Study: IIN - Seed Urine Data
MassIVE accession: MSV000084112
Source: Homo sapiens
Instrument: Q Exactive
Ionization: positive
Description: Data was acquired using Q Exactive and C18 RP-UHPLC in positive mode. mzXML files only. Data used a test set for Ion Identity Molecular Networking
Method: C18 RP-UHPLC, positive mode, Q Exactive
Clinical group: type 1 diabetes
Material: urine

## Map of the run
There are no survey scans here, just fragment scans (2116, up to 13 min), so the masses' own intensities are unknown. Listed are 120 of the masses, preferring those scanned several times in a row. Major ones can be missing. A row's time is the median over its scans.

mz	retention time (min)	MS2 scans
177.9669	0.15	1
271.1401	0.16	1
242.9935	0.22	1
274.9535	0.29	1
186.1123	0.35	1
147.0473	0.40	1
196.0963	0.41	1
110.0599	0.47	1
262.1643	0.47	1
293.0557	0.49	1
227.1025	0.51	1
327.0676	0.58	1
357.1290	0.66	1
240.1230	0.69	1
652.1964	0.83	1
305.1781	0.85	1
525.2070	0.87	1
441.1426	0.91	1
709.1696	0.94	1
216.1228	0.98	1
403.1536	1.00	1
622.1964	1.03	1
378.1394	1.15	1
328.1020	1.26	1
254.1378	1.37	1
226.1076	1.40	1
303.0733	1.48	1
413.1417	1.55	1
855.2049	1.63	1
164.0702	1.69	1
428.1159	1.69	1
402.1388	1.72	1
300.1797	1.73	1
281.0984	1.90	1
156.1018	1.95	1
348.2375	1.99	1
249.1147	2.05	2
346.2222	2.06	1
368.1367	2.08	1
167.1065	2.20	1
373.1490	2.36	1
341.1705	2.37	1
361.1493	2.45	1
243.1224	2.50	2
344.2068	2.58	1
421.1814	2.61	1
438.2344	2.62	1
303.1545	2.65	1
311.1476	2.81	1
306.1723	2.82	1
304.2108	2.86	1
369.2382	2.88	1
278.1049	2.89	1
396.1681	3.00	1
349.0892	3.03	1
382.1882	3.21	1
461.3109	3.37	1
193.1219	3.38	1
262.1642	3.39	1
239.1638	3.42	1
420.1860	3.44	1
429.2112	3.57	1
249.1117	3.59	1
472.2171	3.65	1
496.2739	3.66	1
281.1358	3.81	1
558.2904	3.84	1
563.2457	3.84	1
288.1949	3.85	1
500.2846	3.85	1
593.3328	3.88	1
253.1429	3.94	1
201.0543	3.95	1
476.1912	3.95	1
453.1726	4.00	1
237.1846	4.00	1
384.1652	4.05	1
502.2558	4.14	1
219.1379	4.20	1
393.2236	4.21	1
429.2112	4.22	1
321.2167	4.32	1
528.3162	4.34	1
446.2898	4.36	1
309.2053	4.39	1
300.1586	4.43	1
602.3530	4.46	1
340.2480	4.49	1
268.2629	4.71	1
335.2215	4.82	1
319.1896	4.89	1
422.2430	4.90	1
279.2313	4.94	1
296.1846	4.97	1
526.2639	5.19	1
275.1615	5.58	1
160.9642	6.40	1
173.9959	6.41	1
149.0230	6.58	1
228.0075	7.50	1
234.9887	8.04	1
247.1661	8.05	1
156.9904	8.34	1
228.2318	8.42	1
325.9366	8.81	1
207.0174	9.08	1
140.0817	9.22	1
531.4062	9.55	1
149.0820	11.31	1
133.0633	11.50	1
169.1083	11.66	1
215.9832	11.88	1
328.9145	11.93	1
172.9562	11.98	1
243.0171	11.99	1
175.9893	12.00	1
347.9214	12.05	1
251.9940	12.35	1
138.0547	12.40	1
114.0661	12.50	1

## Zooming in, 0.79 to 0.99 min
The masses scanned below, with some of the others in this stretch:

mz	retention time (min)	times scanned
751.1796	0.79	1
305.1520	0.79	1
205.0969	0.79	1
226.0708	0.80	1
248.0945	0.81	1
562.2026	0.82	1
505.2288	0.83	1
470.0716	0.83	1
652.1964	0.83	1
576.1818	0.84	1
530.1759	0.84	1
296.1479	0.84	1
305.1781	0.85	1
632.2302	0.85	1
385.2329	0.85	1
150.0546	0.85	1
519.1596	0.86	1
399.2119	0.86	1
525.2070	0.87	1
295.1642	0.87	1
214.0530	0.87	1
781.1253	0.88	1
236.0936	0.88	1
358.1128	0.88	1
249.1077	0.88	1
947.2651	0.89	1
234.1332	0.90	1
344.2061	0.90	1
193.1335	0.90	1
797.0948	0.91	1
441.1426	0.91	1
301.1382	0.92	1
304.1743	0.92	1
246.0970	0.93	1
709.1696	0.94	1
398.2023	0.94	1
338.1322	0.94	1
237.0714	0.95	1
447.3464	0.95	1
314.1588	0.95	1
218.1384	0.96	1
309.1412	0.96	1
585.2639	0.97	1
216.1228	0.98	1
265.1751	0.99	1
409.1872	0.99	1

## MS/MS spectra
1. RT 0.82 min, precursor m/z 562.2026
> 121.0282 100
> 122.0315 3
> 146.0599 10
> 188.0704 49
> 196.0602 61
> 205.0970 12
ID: Ranked ion formulas (unconfirmed): C26H32N3O11+, score 0.18.

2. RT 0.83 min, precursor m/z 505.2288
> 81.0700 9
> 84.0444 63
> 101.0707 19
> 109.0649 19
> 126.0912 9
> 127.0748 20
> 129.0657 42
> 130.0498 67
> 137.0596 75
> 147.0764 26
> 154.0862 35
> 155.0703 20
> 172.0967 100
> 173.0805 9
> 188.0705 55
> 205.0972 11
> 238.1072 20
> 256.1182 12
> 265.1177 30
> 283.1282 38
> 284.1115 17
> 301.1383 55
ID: C24H33N4O8+; most likely C24H32N4O8 as [M+H]+. No structure assigned. Likely class: Carboxylic acids and derivatives.
Peaks:
  81.0700 C6H9+
  84.0444 C4H6NO+
  101.0707 C4H9N2O+
  109.0649 C7H9O+
  126.0912 C7H12NO+
  127.0748 C7H11O2+
  129.0657 C5H9N2O2+
  130.0498 C5H8NO3+
  137.0596 C8H9O2+
  147.0764 C5H11N2O3+
  154.0862 C8H12NO2+
  155.0703 C8H11O3+
  172.0967 C8H14NO3+
  173.0805 C8H13O4+
  188.0705 C11H10NO2+
  205.0972 C11H13N2O2+
  238.1072 C12H16NO4+
  256.1182 C12H18NO5+
  265.1177 C13H17N2O4+
  283.1282 C13H19N2O5+
  301.1383 C13H21N2O6+

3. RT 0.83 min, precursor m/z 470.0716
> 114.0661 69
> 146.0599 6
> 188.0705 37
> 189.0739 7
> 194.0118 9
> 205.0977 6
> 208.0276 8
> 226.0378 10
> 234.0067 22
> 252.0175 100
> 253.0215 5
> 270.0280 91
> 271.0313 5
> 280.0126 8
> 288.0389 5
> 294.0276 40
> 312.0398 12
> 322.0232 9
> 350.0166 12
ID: Ranked ion formulas (unconfirmed): C15H16N7O9S+, score 0.33. Fragments with one fitting formula: 114.0661 C4H8N3O+.

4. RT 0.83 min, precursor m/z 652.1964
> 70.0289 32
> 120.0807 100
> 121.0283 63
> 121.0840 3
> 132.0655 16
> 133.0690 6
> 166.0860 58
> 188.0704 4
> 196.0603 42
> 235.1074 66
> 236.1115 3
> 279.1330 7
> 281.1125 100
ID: Ranked ion formulas (unconfirmed): C28H34N3O15+, score 0.18; C21H39N3O18P+, score 0.11. Fragments with one fitting formula: 132.0655 C5H10NO3+, 120.0807 C8H10N+, 70.0289 C3H4NO+.

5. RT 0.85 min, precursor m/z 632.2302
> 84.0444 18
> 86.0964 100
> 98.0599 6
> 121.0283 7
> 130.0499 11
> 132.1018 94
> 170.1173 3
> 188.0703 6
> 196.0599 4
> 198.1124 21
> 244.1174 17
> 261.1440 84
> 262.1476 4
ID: Fragments with one fitting formula: 132.1018 C6H14NO2+, 130.0499 C5H8NO3+, 98.0599 C5H8NO+, 86.0964 C5H12N+, 84.0444 C4H6NO+.

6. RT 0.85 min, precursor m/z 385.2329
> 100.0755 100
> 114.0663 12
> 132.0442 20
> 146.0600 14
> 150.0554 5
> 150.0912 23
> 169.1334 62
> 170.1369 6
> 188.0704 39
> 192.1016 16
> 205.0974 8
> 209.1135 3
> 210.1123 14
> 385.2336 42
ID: Fragments with one fitting formula: 150.0912 C9H12NO+, 100.0755 C5H10NO+.

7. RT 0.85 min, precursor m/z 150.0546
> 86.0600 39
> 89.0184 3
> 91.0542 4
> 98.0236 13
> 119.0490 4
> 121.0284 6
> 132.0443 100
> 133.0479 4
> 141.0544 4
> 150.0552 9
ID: The ion is C8H8NO2+.
Peaks:
  91.0542 C7H7+ loss of CHNO2
  98.0236 C4H4NO2+ loss of C4H4
  121.0284 C7H5O2+ loss of CH3N
  132.0443 C8H6NO+ loss of H2O
  150.0552 C8H8NO2+ precursor

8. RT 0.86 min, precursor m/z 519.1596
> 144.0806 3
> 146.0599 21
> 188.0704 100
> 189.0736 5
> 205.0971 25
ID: Best ion formula, uncertain: C24H27N2O11+.
Peaks:
  146.0599 C9H8NO+
  188.0704 C11H10NO2+
  205.0971 C11H13N2O2+

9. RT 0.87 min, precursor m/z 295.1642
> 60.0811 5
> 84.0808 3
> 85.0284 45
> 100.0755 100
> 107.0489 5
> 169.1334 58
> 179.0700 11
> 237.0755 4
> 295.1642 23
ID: Ion C15H23N2O4+; neutral C15H22N2O4, RDBE 6; structure open.
Peaks:
  60.0811 C3H10N+
  85.0284 C4H5O2+
  100.0755 C5H10NO+
  107.0489 C7H7O+
  169.1334 C9H17N2O+
  179.0700 C10H11O3+
  295.1642 C15H23N2O4+ precursor

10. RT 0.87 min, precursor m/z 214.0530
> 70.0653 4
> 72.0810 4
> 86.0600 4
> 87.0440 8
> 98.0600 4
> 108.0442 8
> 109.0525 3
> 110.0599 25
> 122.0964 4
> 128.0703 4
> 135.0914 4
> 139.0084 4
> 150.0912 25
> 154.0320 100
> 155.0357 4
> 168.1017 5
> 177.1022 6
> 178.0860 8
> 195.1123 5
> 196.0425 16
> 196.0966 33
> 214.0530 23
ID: C9H12NO3S+; most likely C9H11NO3S as [M+H]+. No structure assigned.
Peaks:
  86.0600 C4H8NO+
  87.0440 C4H7O2+
  108.0442 C6H6NO+
  110.0599 C6H8NO+
  150.0912 C9H12NO+ loss of O2S
  154.0320 C7H8NOS+ loss of C2H4O2
  196.0425 C9H10NO2S+ loss of H2O
  214.0530 C9H12NO3S+ precursor

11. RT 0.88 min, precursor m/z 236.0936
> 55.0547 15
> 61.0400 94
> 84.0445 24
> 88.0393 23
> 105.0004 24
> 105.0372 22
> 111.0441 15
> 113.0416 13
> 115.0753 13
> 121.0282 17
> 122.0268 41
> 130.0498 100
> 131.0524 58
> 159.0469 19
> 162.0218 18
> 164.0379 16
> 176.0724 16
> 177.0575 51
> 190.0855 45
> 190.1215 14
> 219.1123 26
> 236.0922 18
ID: C9H18NO4S+; most likely C9H17NO4S as [M+H]+. No structure assigned.
Peaks:
  55.0547 C4H7+
  84.0445 C4H6NO+
  88.0393 C3H6NO2+
  105.0004 C3H5O2S+
  105.0372 C4H9OS+
  111.0441 C6H7O2+
  113.0416 C6H9S+
  115.0753 C6H11O2+
  121.0282 C7H5O2+
  122.0268 C3H8NO2S+
  130.0498 C5H8NO3+
  131.0524 C6H11OS+
  159.0469 C7H11O2S+ loss of C2H7NO2
  162.0218 C5H8NO3S+ loss of C4H10O
  164.0379 C5H10NO3S+ loss of C4H8O
  177.0575 C7H13O3S+ loss of C2H5NO
  236.0922 C9H18NO4S+ precursor

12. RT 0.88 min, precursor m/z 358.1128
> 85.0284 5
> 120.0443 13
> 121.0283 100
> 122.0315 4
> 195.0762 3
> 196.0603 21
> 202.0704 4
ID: C15H20NO9+; most likely C15H19NO9 as [M+H]+. No structure assigned.
Ranked candidates for C15H19NO9 [M+H]+:
  0.13 O=C(O)CNC(=O)c1ccc(OC2OC(CO)C(O)C(O)C2O)cc1 (in silico)
  0.87 other
Peaks:
  85.0284 C4H5O2+
  120.0443 C7H6NO+
  121.0283 C7H5O2+
  196.0603 C9H10NO4+
  202.0704 C8H12NO5+

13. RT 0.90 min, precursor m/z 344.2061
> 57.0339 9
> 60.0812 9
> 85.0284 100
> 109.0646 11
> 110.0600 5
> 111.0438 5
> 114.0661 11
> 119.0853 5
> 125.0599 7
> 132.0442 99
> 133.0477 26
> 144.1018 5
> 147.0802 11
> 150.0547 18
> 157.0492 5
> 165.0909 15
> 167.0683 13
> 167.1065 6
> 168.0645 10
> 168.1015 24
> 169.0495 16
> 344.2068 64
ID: Level 3: CAR 10:2;O2 | C17H29NO6 | [M+H]+.
Peaks:
  57.0339 C3H5O+
  60.0812 C3H10N+
  85.0284 C4H5O2+
  109.0646 C7H9O+
  110.0600 C6H8NO+
  111.0438 C6H7O2+
  119.0853 C9H11+
  125.0599 C7H9O2+
  132.0442 C8H6NO+
  144.1018 C7H14NO2+
  147.0802 C10H11O+
  150.0547 C8H8NO2+
  157.0492 C7H9O4+
  165.0909 C10H13O2+
  167.1065 C10H15O2+
  168.0645 C8H10NO3+
  168.1015 C9H14NO2+
  169.0495 C8H9O4+
  344.2068 C17H30NO6+ precursor

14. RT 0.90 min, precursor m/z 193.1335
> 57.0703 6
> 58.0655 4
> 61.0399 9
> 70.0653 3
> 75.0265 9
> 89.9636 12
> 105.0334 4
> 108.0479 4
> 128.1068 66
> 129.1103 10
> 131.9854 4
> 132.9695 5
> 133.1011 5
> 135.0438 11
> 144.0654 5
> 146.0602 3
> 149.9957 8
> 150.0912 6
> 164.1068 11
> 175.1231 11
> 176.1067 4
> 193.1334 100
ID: C11H17N2O+; most likely C11H16N2O as [M+H]+. No structure assigned.
Peaks:
  57.0703 C4H9+
  58.0655 C3H8N+
  70.0653 C4H8N+
  105.0334 C7H5O+ loss of C4H12N2
  128.1068 C7H14NO+ loss of C4H3N
  133.1011 C10H13+ loss of CH4N2O
  150.0912 C9H12NO+ loss of C2H5N
  164.1068 C10H14NO+ loss of CH3N
  175.1231 C11H15N2+ loss of H2O
  176.1067 C11H14NO+ loss of NH3
  193.1334 C11H17N2O+ precursor

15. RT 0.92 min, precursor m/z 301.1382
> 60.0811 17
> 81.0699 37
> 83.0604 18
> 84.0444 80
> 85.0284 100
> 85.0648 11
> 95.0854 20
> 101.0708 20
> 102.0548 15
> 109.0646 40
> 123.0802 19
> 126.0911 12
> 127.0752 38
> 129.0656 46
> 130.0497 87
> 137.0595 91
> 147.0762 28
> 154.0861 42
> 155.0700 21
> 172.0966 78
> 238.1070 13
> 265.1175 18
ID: C13H21N2O6+; most likely C13H20N2O6 as [M+H]+. No structure assigned. Likely class: Carboxylic acids and derivatives.
Peaks:
  60.0811 C3H10N+
  81.0699 C6H9+
  83.0604 C4H7N2+
  84.0444 C4H6NO+
  85.0284 C4H5O2+
  85.0648 C5H9O+
  95.0854 C7H11+
  101.0708 C4H9N2O+
  102.0548 C4H8NO2+
  109.0646 C7H9O+
  123.0802 C8H11O+
  126.0911 C7H12NO+
  127.0752 C7H11O2+
  129.0656 C5H9N2O2+
  130.0497 C5H8NO3+
  137.0595 C8H9O2+
  147.0762 C5H11N2O3+
  154.0861 C8H12NO2+
  155.0700 C8H11O3+
  172.0966 C8H14NO3+
  238.1070 C12H16NO4+ loss of CH5NO2
  265.1175 C13H17N2O4+ loss of 2 H2O

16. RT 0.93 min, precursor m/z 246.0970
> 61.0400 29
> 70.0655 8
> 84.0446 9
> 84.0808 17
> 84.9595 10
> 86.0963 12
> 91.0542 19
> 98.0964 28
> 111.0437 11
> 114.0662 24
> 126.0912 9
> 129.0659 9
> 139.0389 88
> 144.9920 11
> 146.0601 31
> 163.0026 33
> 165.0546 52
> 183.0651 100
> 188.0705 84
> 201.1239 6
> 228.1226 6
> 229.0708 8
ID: Best ion formula, uncertain: C10H16NO6+.
Peaks:
  70.0655 C4H8N+
  84.0446 C4H6NO+
  84.0808 C5H10N+
  86.0963 C5H12N+
  91.0542 C7H7+
  98.0964 C6H12N+
  111.0437 C6H7O2+
  126.0912 C7H12NO+
  139.0389 C7H7O3+
  146.0601 C9H8NO+
  165.0546 C9H9O3+
  183.0651 C9H11O4+ loss of CH5NO2
  229.0708 C10H13O6+ loss of NH3

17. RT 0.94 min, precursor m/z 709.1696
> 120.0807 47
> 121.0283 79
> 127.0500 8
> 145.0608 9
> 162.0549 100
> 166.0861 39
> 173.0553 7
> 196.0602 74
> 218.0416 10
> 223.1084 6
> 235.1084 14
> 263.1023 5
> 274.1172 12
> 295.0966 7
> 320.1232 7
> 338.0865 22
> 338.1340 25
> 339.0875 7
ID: Fragments with one fitting formula: 173.0553 C6H9N2O4+, 145.0608 C5H9N2O3+, 127.0500 C5H7N2O2+, 120.0807 C8H10N+.

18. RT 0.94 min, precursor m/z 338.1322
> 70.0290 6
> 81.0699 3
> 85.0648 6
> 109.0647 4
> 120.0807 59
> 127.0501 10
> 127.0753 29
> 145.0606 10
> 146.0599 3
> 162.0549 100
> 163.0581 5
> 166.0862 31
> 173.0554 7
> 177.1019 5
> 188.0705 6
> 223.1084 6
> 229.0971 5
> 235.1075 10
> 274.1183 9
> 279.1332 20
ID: [M+H]+ of C15H19N3O6; a weak lead is Asp-Gly-Phe, NC(CC(=O)O)C(=O)NCC(=O)NC(Cc1ccccc1)C(=O)O or something close to it.
Ranked candidates for C15H19N3O6 [M+H]+:
  0.22 Asp-Gly-Phe, NC(CC(=O)O)C(=O)NCC(=O)NC(Cc1ccccc1)C(=O)O
  0.78 other
Peaks:
  70.0290 C3H4NO+
  85.0648 C5H9O+
  109.0647 C7H9O+
  120.0807 C8H10N+
  127.0501 C5H7N2O2+
  127.0753 C7H11O2+
  145.0606 C5H9N2O3+
  162.0549 C9H8NO2+
  166.0862 C9H12NO2+
  173.0554 C6H9N2O4+
  177.1019 C10H13N2O+
  188.0705 C11H10NO2+
  223.1084 C11H15N2O3+
  229.0971 C13H13N2O2+
  235.1075 C12H15N2O3+
  274.1183 C14H16N3O3+ loss of CH2O2 + H2O
  279.1332 C14H19N2O4+ loss of CHNO2

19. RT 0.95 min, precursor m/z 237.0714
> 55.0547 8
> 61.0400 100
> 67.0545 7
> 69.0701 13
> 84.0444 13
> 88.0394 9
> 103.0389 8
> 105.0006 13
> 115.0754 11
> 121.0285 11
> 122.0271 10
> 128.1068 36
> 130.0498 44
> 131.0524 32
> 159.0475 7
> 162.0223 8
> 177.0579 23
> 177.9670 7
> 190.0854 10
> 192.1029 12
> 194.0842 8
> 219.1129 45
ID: Mass differences fit C6H8O6 to 61.0400. Fragments with one fitting formula: 130.0498 C5H8NO3+, 115.0754 C6H11O2+, 103.0389 C4H7O3+, 88.0394 C3H6NO2+, 69.0701 C5H9+, 67.0545 C5H7+, 55.0547 C4H7+.

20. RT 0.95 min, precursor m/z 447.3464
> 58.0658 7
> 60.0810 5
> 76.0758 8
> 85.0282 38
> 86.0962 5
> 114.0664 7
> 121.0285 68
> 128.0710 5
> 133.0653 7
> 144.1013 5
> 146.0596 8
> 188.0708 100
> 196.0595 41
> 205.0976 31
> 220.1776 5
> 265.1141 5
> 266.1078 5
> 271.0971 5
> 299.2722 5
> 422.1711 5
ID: Fragments with one fitting formula: 128.0710 C6H10NO2+, 85.0282 C4H5O2+, 76.0758 C3H10NO+, 58.0658 C3H8N+.

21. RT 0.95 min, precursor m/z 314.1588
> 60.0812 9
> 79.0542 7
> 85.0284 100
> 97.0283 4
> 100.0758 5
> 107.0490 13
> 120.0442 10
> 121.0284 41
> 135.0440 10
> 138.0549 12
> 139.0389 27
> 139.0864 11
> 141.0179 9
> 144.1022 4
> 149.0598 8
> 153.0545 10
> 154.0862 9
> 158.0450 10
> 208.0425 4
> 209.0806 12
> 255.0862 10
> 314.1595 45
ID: C15H24NO6+; most likely C15H23NO6 as [M+H]+. No structure assigned.
Peaks:
  60.0812 C3H10N+
  79.0542 C6H7+
  85.0284 C4H5O2+
  100.0758 C5H10NO+
  107.0490 C7H7O+
  120.0442 C7H6NO+
  121.0284 C7H5O2+
  135.0440 C8H7O2+
  138.0549 C7H8NO2+
  139.0389 C7H7O3+
  141.0179 C6H5O4+
  149.0598 C9H9O2+
  153.0545 C8H9O3+
  154.0862 C8H12NO2+
  158.0450 C6H8NO4+
  209.0806 C11H13O4+
  255.0862 C12H15O6+ loss of C3H9N
  314.1595 C15H24NO6+ precursor

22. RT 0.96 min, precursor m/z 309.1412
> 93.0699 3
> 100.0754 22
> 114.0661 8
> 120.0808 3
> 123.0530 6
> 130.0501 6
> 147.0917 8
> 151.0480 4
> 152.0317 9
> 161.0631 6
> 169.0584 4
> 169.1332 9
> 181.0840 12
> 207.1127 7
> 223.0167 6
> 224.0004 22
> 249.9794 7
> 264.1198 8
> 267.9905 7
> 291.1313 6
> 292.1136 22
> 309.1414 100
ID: C13H22N2NaO5+; most likely C13H22N2O5 as [M+Na]+. No structure assigned.
Peaks:
  93.0699 C7H9+
  100.0754 C5H10NO+
  120.0808 C8H10N+
  123.0530 C4H8N2NaO+
  130.0501 C5H8NO3+
  147.0917 C9H11N2+
  151.0480 C5H8N2NaO2+
  152.0317 C5H7NNaO3+
  169.0584 C5H10N2NaO3+
  169.1332 C9H17N2O+
  181.0840 C8H14NaO3+
  207.1127 C11H15N2O2+
  264.1198 C12H19NNaO4+ loss of CH3NO
  291.1313 C13H20N2NaO4+ loss of H2O
  309.1414 C13H22N2NaO5+ precursor

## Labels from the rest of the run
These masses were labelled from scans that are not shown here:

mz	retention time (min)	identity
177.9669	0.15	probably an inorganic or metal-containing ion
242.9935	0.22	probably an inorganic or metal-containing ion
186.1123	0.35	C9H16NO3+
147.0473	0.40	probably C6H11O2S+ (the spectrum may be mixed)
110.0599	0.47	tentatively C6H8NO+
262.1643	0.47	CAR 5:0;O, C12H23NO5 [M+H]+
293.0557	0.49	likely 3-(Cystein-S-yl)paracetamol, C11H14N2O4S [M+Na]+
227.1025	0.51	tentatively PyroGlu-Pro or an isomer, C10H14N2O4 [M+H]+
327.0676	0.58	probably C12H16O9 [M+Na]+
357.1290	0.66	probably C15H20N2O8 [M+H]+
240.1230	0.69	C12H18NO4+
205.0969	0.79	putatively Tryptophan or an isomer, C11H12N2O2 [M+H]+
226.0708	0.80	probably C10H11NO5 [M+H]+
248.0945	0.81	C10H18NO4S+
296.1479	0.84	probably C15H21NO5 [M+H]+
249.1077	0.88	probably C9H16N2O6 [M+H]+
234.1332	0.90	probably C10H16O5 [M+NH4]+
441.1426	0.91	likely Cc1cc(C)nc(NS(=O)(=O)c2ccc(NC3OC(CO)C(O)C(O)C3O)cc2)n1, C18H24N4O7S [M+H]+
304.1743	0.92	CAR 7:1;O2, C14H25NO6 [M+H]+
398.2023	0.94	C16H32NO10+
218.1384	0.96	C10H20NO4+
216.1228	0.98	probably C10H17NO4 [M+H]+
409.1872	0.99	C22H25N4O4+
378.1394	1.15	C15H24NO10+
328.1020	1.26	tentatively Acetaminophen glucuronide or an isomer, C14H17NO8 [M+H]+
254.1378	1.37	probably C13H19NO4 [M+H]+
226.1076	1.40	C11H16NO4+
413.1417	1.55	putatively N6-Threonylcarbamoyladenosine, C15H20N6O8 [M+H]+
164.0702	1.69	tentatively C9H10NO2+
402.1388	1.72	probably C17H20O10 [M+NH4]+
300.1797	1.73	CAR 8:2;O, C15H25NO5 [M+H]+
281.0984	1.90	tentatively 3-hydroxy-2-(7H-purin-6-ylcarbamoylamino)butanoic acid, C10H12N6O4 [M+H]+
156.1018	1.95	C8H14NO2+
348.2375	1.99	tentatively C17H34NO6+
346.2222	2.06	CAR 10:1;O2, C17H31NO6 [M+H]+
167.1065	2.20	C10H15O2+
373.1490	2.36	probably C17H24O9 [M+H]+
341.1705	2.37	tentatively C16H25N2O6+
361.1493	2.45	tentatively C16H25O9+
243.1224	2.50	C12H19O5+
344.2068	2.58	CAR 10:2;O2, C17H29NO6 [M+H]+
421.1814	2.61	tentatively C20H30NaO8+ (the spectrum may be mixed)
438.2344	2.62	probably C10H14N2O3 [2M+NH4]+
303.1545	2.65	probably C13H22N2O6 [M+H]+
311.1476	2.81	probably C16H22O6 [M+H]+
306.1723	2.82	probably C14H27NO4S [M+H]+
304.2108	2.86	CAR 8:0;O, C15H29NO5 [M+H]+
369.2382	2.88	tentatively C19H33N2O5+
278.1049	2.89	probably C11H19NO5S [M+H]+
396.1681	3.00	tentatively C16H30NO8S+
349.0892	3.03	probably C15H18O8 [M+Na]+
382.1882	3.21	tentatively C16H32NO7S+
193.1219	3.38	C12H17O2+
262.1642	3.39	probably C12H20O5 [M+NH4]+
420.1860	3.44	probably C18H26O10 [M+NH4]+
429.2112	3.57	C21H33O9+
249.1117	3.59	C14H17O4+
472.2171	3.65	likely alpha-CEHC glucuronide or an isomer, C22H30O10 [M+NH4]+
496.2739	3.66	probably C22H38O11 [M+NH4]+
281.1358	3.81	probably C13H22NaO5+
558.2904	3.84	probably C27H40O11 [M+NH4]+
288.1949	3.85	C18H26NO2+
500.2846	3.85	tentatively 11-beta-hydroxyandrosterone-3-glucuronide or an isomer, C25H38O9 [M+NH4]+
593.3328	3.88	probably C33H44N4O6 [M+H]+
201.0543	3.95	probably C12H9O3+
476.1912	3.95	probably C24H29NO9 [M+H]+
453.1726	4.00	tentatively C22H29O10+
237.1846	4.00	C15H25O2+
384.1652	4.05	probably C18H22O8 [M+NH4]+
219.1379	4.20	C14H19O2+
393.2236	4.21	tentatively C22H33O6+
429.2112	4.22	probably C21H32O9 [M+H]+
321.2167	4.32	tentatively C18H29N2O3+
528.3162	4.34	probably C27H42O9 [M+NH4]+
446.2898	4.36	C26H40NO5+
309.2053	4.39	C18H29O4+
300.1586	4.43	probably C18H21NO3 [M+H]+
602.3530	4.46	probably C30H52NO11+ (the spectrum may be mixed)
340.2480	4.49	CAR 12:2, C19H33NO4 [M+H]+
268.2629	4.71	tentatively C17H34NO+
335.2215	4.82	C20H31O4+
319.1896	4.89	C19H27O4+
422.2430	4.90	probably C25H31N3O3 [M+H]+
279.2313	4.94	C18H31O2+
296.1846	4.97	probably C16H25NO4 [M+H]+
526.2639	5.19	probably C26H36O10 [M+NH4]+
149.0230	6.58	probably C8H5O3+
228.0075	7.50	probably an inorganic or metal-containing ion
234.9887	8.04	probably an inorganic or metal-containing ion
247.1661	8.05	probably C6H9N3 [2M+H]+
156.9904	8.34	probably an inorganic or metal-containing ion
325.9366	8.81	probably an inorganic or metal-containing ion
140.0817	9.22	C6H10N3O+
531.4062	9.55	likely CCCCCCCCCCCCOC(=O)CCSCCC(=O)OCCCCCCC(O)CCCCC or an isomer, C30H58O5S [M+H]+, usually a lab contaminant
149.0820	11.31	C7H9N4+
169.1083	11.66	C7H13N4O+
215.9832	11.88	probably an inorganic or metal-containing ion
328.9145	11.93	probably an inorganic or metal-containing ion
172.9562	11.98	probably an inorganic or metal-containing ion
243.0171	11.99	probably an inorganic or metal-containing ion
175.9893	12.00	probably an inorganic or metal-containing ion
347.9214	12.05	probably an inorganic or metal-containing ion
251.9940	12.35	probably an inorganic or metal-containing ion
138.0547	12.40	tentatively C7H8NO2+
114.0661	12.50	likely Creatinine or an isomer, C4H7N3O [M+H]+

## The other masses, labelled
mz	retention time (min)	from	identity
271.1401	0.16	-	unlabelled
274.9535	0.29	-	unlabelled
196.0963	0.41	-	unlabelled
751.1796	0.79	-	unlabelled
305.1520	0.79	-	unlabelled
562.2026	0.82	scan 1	unlabelled
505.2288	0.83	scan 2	probably C24H32N4O8 [M+H]+
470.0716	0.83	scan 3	unlabelled
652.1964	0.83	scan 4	unlabelled
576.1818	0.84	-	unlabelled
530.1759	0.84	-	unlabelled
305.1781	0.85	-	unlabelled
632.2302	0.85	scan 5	unlabelled
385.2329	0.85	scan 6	unlabelled
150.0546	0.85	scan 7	C8H8NO2+
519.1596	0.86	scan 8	tentatively C24H27N2O11+
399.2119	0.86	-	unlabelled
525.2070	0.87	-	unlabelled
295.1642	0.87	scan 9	C15H23N2O4+
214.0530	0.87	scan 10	probably C9H11NO3S [M+H]+
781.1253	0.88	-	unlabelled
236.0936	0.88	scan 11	probably C9H17NO4S [M+H]+
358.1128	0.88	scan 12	probably C15H19NO9 [M+H]+
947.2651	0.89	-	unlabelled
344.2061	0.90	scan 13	CAR 10:2;O2, C17H29NO6 [M+H]+
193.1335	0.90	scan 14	probably C11H16N2O [M+H]+
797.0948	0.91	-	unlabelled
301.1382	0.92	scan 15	probably C13H20N2O6 [M+H]+
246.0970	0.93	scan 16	tentatively C10H16NO6+
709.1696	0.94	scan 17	unlabelled
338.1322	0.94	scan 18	tentatively Asp-Gly-Phe or an isomer, C15H19N3O6 [M+H]+
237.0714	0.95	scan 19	unlabelled
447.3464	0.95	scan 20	unlabelled
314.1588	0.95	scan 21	probably C15H23NO6 [M+H]+
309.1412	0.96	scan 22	probably C13H22N2O5 [M+Na]+
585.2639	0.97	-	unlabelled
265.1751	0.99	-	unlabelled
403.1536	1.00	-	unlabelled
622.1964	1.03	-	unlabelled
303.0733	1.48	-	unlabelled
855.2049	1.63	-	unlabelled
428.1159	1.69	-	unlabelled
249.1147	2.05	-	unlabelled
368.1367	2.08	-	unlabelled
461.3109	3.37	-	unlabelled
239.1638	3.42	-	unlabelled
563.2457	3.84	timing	probably [M+Na]+ of the molecule that gives 558.2904 (C27H40O11)
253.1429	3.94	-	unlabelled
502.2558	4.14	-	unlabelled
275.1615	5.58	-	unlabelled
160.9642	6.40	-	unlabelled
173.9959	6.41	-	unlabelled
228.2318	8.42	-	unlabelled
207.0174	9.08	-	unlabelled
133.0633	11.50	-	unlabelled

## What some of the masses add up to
- At 3.84 min, 2 masses probably come from one molecule, C27H40O11: 558.2904 [M+NH4]+ and 563.2457 [M+Na]+.